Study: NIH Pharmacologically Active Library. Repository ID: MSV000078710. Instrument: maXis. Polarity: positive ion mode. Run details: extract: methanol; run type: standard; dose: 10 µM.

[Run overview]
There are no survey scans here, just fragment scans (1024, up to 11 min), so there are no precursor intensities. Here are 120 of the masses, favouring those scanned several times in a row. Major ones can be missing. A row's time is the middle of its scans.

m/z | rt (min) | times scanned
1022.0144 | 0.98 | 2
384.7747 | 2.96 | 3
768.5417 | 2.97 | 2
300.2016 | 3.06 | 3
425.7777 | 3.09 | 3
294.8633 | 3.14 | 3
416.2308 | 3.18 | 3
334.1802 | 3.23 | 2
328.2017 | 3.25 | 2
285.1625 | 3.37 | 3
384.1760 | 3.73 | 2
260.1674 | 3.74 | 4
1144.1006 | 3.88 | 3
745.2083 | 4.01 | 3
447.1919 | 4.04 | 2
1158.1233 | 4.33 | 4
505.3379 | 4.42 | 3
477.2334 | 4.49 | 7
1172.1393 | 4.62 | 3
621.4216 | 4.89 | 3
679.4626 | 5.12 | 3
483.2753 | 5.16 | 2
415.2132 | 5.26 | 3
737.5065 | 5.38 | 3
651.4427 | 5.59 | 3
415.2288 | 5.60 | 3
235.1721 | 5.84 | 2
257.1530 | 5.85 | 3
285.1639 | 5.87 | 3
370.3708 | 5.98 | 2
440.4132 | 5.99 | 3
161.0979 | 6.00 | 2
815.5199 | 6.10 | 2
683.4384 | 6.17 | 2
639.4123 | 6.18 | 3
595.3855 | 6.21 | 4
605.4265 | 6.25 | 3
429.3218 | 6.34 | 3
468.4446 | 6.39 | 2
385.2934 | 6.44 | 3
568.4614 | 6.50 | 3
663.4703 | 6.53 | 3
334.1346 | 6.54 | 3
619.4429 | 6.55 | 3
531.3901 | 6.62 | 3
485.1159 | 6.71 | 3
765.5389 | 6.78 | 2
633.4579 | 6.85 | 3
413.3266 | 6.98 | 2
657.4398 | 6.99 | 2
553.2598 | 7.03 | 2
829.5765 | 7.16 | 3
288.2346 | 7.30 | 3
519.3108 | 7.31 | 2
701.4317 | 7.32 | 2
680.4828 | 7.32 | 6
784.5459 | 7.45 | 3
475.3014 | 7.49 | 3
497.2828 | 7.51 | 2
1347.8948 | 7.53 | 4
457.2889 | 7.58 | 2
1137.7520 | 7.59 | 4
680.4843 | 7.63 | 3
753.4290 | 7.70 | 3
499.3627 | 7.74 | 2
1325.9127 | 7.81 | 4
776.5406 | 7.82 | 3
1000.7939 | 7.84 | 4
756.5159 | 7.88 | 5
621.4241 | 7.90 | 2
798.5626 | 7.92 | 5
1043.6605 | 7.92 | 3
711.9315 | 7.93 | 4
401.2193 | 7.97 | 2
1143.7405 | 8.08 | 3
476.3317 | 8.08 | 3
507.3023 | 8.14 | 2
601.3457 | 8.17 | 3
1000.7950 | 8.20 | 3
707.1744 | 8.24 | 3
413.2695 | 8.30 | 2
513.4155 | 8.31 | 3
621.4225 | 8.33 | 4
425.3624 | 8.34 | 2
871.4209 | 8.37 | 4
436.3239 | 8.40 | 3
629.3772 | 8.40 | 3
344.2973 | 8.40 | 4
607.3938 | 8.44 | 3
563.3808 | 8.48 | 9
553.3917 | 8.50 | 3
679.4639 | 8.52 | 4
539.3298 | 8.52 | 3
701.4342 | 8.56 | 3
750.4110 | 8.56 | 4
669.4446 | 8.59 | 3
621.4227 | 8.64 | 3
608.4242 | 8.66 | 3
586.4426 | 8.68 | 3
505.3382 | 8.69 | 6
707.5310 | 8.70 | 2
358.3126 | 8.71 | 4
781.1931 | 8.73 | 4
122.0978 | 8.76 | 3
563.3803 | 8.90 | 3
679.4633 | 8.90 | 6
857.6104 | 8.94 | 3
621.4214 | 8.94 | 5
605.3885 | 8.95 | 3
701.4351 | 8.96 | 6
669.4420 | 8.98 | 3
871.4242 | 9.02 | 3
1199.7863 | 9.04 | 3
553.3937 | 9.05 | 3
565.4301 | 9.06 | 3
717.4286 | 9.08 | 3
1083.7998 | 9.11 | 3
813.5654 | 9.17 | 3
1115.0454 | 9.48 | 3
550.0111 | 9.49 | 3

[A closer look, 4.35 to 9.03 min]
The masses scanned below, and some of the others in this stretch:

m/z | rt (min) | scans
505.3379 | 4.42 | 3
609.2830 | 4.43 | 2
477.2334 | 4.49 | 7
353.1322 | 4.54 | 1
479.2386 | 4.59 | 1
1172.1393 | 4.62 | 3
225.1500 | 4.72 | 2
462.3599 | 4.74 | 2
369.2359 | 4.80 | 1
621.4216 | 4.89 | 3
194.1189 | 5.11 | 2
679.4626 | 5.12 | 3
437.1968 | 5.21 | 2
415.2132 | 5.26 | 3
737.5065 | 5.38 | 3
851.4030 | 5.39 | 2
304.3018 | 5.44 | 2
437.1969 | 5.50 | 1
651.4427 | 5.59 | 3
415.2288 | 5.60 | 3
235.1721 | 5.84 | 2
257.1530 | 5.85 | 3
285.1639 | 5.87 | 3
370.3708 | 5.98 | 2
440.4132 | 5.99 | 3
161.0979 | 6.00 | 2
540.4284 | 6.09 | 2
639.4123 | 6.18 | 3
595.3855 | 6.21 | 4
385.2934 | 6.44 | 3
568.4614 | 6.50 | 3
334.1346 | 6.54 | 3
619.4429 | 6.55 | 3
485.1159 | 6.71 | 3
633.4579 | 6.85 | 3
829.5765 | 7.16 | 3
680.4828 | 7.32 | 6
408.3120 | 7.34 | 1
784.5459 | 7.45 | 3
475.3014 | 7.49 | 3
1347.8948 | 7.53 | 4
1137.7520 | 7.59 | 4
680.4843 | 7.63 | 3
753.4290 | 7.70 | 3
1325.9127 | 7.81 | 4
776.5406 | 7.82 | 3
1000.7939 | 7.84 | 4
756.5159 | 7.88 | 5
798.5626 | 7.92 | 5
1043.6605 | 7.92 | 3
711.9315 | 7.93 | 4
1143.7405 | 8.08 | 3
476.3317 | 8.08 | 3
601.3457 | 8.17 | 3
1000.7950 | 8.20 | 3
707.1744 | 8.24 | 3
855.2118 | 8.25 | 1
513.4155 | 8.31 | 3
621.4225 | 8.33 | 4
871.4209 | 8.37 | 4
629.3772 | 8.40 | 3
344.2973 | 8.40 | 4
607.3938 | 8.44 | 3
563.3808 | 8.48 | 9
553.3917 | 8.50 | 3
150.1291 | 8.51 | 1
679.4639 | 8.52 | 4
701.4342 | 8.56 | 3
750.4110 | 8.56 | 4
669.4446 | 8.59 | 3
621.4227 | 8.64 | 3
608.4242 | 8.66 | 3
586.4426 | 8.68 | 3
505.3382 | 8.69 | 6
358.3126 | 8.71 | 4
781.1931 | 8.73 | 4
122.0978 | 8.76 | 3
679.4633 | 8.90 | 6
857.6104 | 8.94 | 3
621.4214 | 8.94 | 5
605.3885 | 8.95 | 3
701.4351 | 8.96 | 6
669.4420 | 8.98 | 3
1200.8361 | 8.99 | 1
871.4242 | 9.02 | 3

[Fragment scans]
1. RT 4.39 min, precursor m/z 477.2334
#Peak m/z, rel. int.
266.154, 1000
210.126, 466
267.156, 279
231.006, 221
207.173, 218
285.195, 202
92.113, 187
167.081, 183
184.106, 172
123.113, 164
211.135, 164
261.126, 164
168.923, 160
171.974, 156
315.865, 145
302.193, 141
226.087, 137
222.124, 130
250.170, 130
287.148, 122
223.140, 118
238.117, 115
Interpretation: Tentatively Loperamide, CN(C)C(=O)C(CCN1CCC(O)(c2ccc(Cl)cc2)CC1)(c1ccccc1)c1ccccc1 (C29H33ClN2O2, [M+H]+). (p = 0.61). Class: Benzene and substituted derivatives.
Fragment ions: 207.173 = C14H23O+ | 222.124 = C10H21ClNO2+ | 226.087 = C14H12NO2+ | 261.126 = C19H17O+ | 266.154 = C18H20NO+ | 287.148 = C14H24ClN2O2+ | 302.193 = C22H24N+
Ranked candidates for C29H33ClN2O2 [M+H]+: Loperamide, CN(C)C(=O)C(CCN1CCC(O)(c2ccc(Cl)cc2)CC1)(c1ccccc1)c1ccccc1 61% | something else 39%

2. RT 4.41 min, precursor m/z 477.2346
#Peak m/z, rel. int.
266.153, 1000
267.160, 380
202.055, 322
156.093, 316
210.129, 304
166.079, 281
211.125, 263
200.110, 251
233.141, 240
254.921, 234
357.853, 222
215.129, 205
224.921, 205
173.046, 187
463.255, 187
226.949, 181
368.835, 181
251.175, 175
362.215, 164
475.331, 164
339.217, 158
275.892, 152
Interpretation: Tentatively Loperamide, CN(C)C(=O)C(CCN1CCC(O)(c2ccc(Cl)cc2)CC1)(c1ccccc1)c1ccccc1 (C29H33ClN2O2, [M+H]+). (p = 0.61). Class: Benzene and substituted derivatives.
Fragment ions: 173.046 = C7H10ClN2O+ | 210.129 = C15H16N+ | 215.129 = C11H20ClN2+ | 233.141 = C11H22ClN2O+ | 266.153 = C18H20NO+ | 267.160 = C15H24ClN2+ | 362.215 = C24H28NO2+
Ranked candidates for C29H33ClN2O2 [M+H]+: Loperamide, CN(C)C(=O)C(CCN1CCC(O)(c2ccc(Cl)cc2)CC1)(c1ccccc1)c1ccccc1 61% | something else 39%

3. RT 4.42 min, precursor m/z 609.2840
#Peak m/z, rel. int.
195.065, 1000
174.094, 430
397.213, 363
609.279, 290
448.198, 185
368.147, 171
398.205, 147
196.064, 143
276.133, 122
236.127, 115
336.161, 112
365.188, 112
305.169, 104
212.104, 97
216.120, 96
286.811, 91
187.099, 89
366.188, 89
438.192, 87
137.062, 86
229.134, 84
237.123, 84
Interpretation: [M+H]+ of C33H40N2O9, probably Reserpine, COC(=O)C1C2CC3c4[nH]c5cc(OC)ccc5c4CCN3CC2CC(OC(=O)c2cc(OC)c(OC)c(OC)c2)C1OC. (p = 0.72).
Fragment ions: 195.065 = C10H11O4+ (piece *C(=O)c1cc(OC)c(OC)c(OC)c1) | 216.120 = C10H18NO4+ | 229.134 = C14H17N2O+ | 236.127 = C13H18NO3+ | 237.123 = C12H17N2O3+ | 305.169 = C13H25N2O6+ | 368.147 = C21H22NO5+ | 438.192 = C25H28NO6+ | 448.198 = C23H30NO8+ | 609.279 = C33H41N2O9+ precursor
Ranked candidates for C33H40N2O9 [M+H]+: Reserpine, COC(=O)C1C2CC3c4[nH]c5cc(OC)ccc5c4CCN3CC2CC(OC(=O)c2cc(OC)c(OC)c(OC)c2)C1OC 72% | Methoserpidine, COC(=O)C1C2CC3c4[nH]c5ccc(OC)cc5c4CCN3CC2CC(OC(=O)c2cc(OC)c(OC)c(OC)c2)C1OC 20% | something else 8%

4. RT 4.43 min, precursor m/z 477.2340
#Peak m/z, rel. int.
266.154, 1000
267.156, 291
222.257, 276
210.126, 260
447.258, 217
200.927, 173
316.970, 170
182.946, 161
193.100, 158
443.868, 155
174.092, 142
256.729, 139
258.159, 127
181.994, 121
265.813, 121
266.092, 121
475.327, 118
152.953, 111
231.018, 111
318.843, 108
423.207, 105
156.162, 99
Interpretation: Tentatively Loperamide, CN(C)C(=O)C(CCN1CCC(O)(c2ccc(Cl)cc2)CC1)(c1ccccc1)c1ccccc1 (C29H33ClN2O2, [M+H]+).

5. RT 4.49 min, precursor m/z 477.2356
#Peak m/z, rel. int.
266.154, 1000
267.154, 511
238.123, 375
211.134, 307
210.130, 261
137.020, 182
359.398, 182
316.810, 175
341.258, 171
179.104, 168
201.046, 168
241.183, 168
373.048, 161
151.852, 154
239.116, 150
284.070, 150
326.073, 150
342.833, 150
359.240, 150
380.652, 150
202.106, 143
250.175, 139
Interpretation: Composition C29H34ClN2O2+; not identified further. A better scan would help confirm this. Much of the strong signal is not assigned to this ion.

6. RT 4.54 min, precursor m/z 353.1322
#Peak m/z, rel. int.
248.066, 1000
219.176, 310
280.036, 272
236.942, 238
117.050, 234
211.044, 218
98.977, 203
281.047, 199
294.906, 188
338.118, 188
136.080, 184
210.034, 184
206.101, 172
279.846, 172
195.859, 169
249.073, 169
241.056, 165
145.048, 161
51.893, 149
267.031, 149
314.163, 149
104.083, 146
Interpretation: Tentatively triflupromazine, CN(C)CCCN1c2ccccc2Sc2ccc(C(F)(F)F)cc21 (C18H19F3N2S, [M+H]+).

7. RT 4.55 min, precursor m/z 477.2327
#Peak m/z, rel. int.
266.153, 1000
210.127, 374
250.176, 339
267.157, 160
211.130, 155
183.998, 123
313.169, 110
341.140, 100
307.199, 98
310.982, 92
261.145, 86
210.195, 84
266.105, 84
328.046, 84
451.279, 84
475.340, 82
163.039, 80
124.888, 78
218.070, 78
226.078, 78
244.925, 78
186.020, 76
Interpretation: Tentatively Loperamide, CN(C)C(=O)C(CCN1CCC(O)(c2ccc(Cl)cc2)CC1)(c1ccccc1)c1ccccc1 (C29H33ClN2O2, [M+H]+). (p = 0.61).
Fragment ions: 210.127 = C15H16N+ | 218.070 = C13H13ClN+ | 266.153 = C18H20NO+ | 341.140 = C20H22ClN2O+
Ranked candidates for C29H33ClN2O2 [M+H]+: Loperamide, CN(C)C(=O)C(CCN1CCC(O)(c2ccc(Cl)cc2)CC1)(c1ccccc1)c1ccccc1 61% | something else 39%

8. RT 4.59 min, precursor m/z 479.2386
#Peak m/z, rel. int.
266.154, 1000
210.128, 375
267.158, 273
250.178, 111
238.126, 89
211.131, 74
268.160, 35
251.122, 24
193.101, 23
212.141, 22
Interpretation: Tentatively Loperamide, CN(C)C(=O)C(CCN1CCC(O)(c2ccc(Cl)cc2)CC1)(c1ccccc1)c1ccccc1 (C29H33ClN2O2, [M+H]+). The selected precursor is its M+2 isotope peak. (p = 0.50)

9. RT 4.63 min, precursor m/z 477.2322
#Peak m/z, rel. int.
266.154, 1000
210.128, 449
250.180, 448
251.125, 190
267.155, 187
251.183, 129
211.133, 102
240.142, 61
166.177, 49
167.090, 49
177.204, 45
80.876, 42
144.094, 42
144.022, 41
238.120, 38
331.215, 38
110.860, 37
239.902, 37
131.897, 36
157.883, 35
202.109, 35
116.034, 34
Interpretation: Tentatively Loperamide, CN(C)C(=O)C(CCN1CCC(O)(c2ccc(Cl)cc2)CC1)(c1ccccc1)c1ccccc1 (C29H33ClN2O2, [M+H]+). (p = 0.61).
Fragment ions: 144.022 = C6H7ClNO+ | 210.128 = C15H16N+ | 250.180 = C15H24NO2+ | 266.154 = C18H20NO+
Ranked candidates for C29H33ClN2O2 [M+H]+: Loperamide, CN(C)C(=O)C(CCN1CCC(O)(c2ccc(Cl)cc2)CC1)(c1ccccc1)c1ccccc1 61% | something else 39%

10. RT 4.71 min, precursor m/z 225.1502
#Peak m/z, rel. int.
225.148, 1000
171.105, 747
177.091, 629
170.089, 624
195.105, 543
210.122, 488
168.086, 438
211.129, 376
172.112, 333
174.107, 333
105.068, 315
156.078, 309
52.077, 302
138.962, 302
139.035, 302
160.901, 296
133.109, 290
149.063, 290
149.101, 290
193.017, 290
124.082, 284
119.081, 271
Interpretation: Ion formula probably C13H21O3+. A better scan would help confirm this. Much of the strong signal is not assigned to this ion.

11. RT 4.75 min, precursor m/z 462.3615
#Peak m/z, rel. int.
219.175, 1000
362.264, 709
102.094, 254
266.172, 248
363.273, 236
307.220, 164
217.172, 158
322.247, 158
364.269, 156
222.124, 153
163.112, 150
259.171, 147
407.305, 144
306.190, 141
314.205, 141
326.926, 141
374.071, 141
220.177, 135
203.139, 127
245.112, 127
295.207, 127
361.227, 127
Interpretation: Ion formula probably C28H48NO4+. A better scan would help confirm this.

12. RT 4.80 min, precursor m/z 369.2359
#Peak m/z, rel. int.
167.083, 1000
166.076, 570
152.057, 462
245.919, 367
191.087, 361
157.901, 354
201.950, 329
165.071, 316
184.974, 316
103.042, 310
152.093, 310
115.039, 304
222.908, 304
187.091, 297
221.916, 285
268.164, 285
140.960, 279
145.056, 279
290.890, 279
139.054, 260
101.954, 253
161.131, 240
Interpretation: Ion formula probably C26H29N2+. Much of the strong signal is not assigned to this ion.

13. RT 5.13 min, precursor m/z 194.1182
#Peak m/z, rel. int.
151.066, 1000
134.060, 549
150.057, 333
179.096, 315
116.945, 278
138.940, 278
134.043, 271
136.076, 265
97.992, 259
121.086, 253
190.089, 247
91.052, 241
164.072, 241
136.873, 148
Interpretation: Composition C11H16NO2+; not identified further. Much of the strong signal is not assigned to this ion.

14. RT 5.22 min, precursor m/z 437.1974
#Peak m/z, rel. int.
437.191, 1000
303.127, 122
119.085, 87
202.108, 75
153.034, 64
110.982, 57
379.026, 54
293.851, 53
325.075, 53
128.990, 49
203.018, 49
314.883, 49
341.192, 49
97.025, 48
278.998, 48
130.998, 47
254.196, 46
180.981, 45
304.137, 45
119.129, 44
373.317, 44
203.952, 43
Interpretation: Ion formula probably C24H30NaO6+. This ion alone may not settle the call.

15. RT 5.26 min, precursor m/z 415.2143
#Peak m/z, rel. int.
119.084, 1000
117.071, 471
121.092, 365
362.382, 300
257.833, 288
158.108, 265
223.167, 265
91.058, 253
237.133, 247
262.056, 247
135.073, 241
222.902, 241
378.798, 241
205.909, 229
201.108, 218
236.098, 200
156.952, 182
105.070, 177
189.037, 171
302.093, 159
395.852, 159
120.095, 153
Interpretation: Ion formula probably C22H32NaO6+. A better scan would help confirm this. Much of the strong signal is not assigned to this ion.

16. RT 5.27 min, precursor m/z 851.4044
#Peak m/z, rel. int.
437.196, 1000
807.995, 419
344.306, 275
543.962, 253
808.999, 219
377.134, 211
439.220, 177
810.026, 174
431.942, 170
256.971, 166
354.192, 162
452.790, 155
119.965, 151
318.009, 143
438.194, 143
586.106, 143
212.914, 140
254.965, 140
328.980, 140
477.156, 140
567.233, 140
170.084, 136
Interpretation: Ion formula probably C48H60NaO12+. A better scan would help confirm this. Much of the strong signal is not assigned to this ion.

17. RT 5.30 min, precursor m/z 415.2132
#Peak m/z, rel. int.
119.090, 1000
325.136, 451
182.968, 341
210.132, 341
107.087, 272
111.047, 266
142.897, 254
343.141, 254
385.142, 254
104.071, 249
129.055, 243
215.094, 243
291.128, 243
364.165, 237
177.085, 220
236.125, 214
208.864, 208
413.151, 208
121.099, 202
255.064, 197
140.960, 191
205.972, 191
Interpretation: Ion formula probably C22H32NaO6+. A better scan would help confirm this. Much of the strong signal is not assigned to this ion.

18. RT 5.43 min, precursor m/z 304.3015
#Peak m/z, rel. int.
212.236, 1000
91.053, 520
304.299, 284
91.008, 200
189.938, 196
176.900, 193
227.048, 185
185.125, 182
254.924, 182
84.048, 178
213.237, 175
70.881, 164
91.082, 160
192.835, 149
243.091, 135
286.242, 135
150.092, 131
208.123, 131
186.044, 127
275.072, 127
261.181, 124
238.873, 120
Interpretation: Ion formula probably C21H38N+. Much of the strong signal is not assigned to this ion.

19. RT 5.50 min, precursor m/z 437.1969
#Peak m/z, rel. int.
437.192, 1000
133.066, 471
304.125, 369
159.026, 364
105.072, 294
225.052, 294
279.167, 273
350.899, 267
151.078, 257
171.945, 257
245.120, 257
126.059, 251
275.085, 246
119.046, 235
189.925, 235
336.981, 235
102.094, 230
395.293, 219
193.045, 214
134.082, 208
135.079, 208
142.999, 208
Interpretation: Ion formula probably C24H30NaO6+. This ion alone may not settle the call. Much of the strong signal is not assigned to this ion.

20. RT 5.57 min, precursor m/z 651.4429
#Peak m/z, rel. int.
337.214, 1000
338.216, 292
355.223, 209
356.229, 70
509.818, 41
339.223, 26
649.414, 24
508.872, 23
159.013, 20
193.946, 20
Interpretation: Ion formula probably C42H60NaO4+. This ion alone may not settle the call. (p = 0.85)

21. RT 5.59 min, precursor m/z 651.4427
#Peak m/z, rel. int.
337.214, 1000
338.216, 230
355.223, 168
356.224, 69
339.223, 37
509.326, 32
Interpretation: Ion formula probably C42H60NaO4+. This ion alone may not settle the call. (p = 0.86)

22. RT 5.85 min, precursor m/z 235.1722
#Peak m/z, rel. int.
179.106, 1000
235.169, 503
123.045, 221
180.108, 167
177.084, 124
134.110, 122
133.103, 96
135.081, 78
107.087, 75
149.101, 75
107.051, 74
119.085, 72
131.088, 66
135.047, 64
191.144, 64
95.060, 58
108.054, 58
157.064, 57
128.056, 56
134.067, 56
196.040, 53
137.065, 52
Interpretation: Composition C15H23O2+; not identified further. A better scan would help confirm this. (p = 0.90).
Fragment ions: 107.087 = C8H11+ | 119.085 = C9H11+ | 123.045 = C7H7O2+ | 135.081 = C9H11O+ | 179.106 = C11H15O2+ loss of C4H8 | 191.144 = C13H19O+ loss of C2H4O | 235.169 = C15H23O2+ precursor

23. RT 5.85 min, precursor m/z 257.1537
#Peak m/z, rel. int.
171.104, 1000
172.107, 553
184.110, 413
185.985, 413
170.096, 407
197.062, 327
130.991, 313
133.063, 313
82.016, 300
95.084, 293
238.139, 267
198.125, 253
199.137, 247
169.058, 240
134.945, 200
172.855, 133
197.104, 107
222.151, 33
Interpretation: Ion formula probably C15H22NaO2+. This ion alone may not settle the call. Much of the strong signal is not assigned to this ion.

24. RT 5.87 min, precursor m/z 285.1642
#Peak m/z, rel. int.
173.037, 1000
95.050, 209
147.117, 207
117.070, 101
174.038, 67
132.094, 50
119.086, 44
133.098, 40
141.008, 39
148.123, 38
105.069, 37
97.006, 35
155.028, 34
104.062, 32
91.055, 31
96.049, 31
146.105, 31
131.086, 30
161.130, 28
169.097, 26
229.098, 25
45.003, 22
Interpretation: Ion formula probably C15H26O3P+. A better scan would help confirm this. (p = 0.71).
Fragment ions: 117.070 = C9H9+ | 119.086 = C9H11+ | 147.117 = C11H15+ | 173.037 = C7H10O3P+

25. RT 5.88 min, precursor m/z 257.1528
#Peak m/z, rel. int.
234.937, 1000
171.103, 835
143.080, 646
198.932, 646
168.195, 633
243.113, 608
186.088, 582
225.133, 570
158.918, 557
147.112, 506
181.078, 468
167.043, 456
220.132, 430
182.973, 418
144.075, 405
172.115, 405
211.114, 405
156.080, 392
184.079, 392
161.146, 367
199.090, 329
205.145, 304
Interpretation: Composition C15H22NaO2+; not identified further. This ion alone may not settle the call. Much of the strong signal is not assigned to this ion.

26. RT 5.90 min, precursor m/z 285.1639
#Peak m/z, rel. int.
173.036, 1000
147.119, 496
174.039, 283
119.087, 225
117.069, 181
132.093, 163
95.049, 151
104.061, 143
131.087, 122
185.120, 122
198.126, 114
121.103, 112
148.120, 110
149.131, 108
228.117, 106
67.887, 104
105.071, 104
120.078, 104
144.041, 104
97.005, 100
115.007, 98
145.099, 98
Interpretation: Ion C15H26O3P+, likely [M+H]+ of C15H25O3P; structure open. A better scan would help confirm this. (p = 0.90).
Fragment ions: 97.005 = CH6O3P+ | 105.071 = C8H9+ | 117.069 = C9H9+ | 119.087 = C9H11+ | 145.099 = C11H13+ | 149.131 = C11H17+ | 173.036 = C7H10O3P+

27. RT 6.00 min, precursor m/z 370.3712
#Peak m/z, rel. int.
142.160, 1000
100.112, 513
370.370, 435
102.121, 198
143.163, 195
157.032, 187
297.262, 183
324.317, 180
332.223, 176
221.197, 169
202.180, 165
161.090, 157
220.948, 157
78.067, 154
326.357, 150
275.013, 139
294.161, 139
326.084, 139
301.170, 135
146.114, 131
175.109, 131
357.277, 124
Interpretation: Ion formula probably C23H48NO2+. A better scan would help confirm this. Much of the strong signal is not assigned to this ion.

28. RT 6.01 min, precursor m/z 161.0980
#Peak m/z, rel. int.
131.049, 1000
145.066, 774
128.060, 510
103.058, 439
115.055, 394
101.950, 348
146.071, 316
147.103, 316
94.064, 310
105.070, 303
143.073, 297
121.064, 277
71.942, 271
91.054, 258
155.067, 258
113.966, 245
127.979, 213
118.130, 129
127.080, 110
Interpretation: Composition C11H13O+; not identified further. A better scan would help confirm this. Much of the strong signal is not assigned to this ion.

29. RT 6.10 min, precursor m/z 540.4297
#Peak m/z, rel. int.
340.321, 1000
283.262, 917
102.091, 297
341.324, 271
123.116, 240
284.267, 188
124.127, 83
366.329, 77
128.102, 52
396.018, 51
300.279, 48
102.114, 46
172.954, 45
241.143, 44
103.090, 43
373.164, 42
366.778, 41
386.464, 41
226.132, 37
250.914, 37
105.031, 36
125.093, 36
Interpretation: Ion C31H58NO6+, likely [M+H]+ of C31H57NO6; structure open. (p = 0.78). Class: Fatty Acyls.
Fragment ions: 102.091 = C5H12NO+ | 123.116 = C9H15+ | 241.143 = C13H21O4+ | 283.262 = C18H35O2+ | 340.321 = C21H42NO2+
Ranked candidates for C31H57NO6 [M+H]+: CCCCCCCCCCCCCCCC(=O)OCCN1C(C)(C)CC(OC(=O)CCC(=O)O)CC1(C)C (in silico) 23% | something else 77%

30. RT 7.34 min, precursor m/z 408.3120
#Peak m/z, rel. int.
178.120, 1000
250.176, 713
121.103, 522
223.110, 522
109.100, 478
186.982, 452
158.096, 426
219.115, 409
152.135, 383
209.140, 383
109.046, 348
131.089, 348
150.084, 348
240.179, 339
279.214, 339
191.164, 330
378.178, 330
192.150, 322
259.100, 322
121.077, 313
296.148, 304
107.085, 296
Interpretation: Ion formula probably C24H42NO4+. Much of the strong signal is not assigned to this ion.

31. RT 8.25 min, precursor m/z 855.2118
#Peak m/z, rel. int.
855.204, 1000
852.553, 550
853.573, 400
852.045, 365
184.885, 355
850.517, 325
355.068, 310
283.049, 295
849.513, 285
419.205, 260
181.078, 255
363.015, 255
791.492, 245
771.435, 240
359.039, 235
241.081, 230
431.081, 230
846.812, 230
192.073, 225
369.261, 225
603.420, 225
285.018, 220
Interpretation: Reads as siloxane background ion. A better scan would help confirm this. (p = 0.93)

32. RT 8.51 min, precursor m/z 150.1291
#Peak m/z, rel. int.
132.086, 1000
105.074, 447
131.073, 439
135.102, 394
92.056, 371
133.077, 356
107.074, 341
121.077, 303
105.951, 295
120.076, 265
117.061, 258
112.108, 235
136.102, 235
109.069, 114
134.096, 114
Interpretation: Ion formula probably C10H16N+. A better scan would help confirm this. Much of the strong signal is not assigned to this ion.

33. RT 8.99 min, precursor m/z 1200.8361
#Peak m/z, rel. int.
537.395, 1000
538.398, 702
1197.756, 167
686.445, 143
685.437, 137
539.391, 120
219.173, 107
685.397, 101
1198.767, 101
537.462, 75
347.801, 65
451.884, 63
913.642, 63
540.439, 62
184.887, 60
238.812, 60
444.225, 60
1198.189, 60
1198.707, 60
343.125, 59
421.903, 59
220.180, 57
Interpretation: Ion formula probably C62H110N11O12+. Much of the strong signal is not assigned to this ion.

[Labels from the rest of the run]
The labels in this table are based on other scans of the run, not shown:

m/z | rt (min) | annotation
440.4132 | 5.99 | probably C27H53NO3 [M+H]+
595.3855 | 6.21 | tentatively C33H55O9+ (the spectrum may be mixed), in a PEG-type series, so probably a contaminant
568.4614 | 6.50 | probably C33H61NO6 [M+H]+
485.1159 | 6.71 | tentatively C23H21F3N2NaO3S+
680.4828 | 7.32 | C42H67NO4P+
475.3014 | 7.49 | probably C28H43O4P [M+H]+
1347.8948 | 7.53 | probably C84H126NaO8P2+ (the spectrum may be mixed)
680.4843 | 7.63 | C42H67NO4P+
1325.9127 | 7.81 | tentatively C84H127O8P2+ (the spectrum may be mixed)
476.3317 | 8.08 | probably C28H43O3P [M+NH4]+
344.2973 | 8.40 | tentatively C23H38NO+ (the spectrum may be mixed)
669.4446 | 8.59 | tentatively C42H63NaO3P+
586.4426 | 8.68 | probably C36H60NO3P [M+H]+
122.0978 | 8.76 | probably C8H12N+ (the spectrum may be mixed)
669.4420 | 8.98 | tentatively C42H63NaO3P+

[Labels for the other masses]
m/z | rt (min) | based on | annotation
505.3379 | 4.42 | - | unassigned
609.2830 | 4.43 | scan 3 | likely Reserpine, C33H40N2O9 [M+H]+, often an added standard
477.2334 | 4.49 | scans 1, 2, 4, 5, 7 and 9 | tentatively Loperamide, C29H33ClN2O2 [M+H]+
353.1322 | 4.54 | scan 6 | tentatively triflupromazine, C18H19F3N2S [M+H]+
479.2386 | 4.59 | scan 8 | perhaps an isotope peak of C29H34ClN2O2+
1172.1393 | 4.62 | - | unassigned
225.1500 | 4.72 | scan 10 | tentatively C13H21O3+ (the spectrum may be mixed)
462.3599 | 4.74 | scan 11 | tentatively C28H48NO4+
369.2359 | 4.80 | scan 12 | tentatively C26H29N2+ (the spectrum may be mixed)
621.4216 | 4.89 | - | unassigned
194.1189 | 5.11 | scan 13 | probably C11H16NO2+ (the spectrum may be mixed)
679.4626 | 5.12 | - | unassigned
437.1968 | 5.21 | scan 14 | tentatively C24H30NaO6+
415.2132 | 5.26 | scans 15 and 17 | tentatively C22H32NaO6+ (the spectrum may be mixed)
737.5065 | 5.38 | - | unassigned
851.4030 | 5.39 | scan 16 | tentatively C48H60NaO12+ (the spectrum may be mixed)
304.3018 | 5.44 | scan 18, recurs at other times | tentatively C21H38N+ (the spectrum may be mixed) (perhaps background, or a peak's tail)
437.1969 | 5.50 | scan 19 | tentatively C24H30NaO6+ (the spectrum may be mixed)
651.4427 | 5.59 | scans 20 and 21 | tentatively C42H60NaO4+
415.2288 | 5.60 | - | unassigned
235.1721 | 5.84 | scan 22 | probably C15H23O2+
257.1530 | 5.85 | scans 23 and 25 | tentatively C15H22NaO2+ (the spectrum may be mixed)
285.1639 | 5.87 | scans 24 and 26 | probably C15H25O3P [M+H]+
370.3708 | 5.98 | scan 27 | tentatively C23H48NO2+ (the spectrum may be mixed)
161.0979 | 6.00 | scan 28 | probably C11H13O+ (the spectrum may be mixed)
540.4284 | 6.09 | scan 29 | probably C31H57NO6 [M+H]+
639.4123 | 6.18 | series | likely a PEG-type polymer or detergent, one of a series with steps of C2H4O
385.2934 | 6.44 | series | likely a PEG-type polymer or detergent, one of a series with steps of C2H4O
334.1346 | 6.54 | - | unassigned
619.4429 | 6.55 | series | likely a PEG-type polymer or detergent, one of a series with steps of C2H4O
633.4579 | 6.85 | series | likely a PEG-type polymer or detergent, one of a series with steps of C2H4O
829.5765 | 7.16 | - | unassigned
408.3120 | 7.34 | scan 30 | tentatively C24H42NO4+ (the spectrum may be mixed)
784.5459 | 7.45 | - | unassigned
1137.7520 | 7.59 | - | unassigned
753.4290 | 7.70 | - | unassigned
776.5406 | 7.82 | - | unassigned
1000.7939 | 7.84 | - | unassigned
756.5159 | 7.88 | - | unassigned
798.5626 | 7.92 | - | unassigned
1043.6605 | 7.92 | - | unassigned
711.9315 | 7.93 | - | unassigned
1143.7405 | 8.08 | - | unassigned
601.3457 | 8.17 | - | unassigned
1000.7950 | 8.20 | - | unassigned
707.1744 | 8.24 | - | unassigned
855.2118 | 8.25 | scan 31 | probably a siloxane background ion
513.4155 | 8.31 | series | likely a PEG-type polymer or detergent, one of a series with steps of C2H4O
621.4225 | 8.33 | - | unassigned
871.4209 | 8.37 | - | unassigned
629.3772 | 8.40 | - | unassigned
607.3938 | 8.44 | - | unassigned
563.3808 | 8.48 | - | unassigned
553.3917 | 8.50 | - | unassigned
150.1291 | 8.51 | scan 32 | tentatively C10H16N+ (the spectrum may be mixed)
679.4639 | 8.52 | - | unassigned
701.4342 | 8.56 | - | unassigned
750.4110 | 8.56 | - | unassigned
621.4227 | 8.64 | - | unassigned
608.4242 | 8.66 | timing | probably [M+Na]+ of the molecule that gives 586.4426 (C36H60NO3P)
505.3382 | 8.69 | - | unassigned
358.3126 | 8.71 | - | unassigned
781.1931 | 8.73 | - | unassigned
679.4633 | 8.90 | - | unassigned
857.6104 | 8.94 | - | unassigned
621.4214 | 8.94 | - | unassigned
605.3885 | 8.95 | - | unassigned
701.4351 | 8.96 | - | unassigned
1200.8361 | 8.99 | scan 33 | tentatively C62H110N11O12+ (the spectrum may be mixed)
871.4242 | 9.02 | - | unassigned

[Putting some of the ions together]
- At 8.68 min, 2 masses probably come from one molecule, C36H60NO3P: 586.4426 [M+H]+ and 608.4242 [M+Na]+.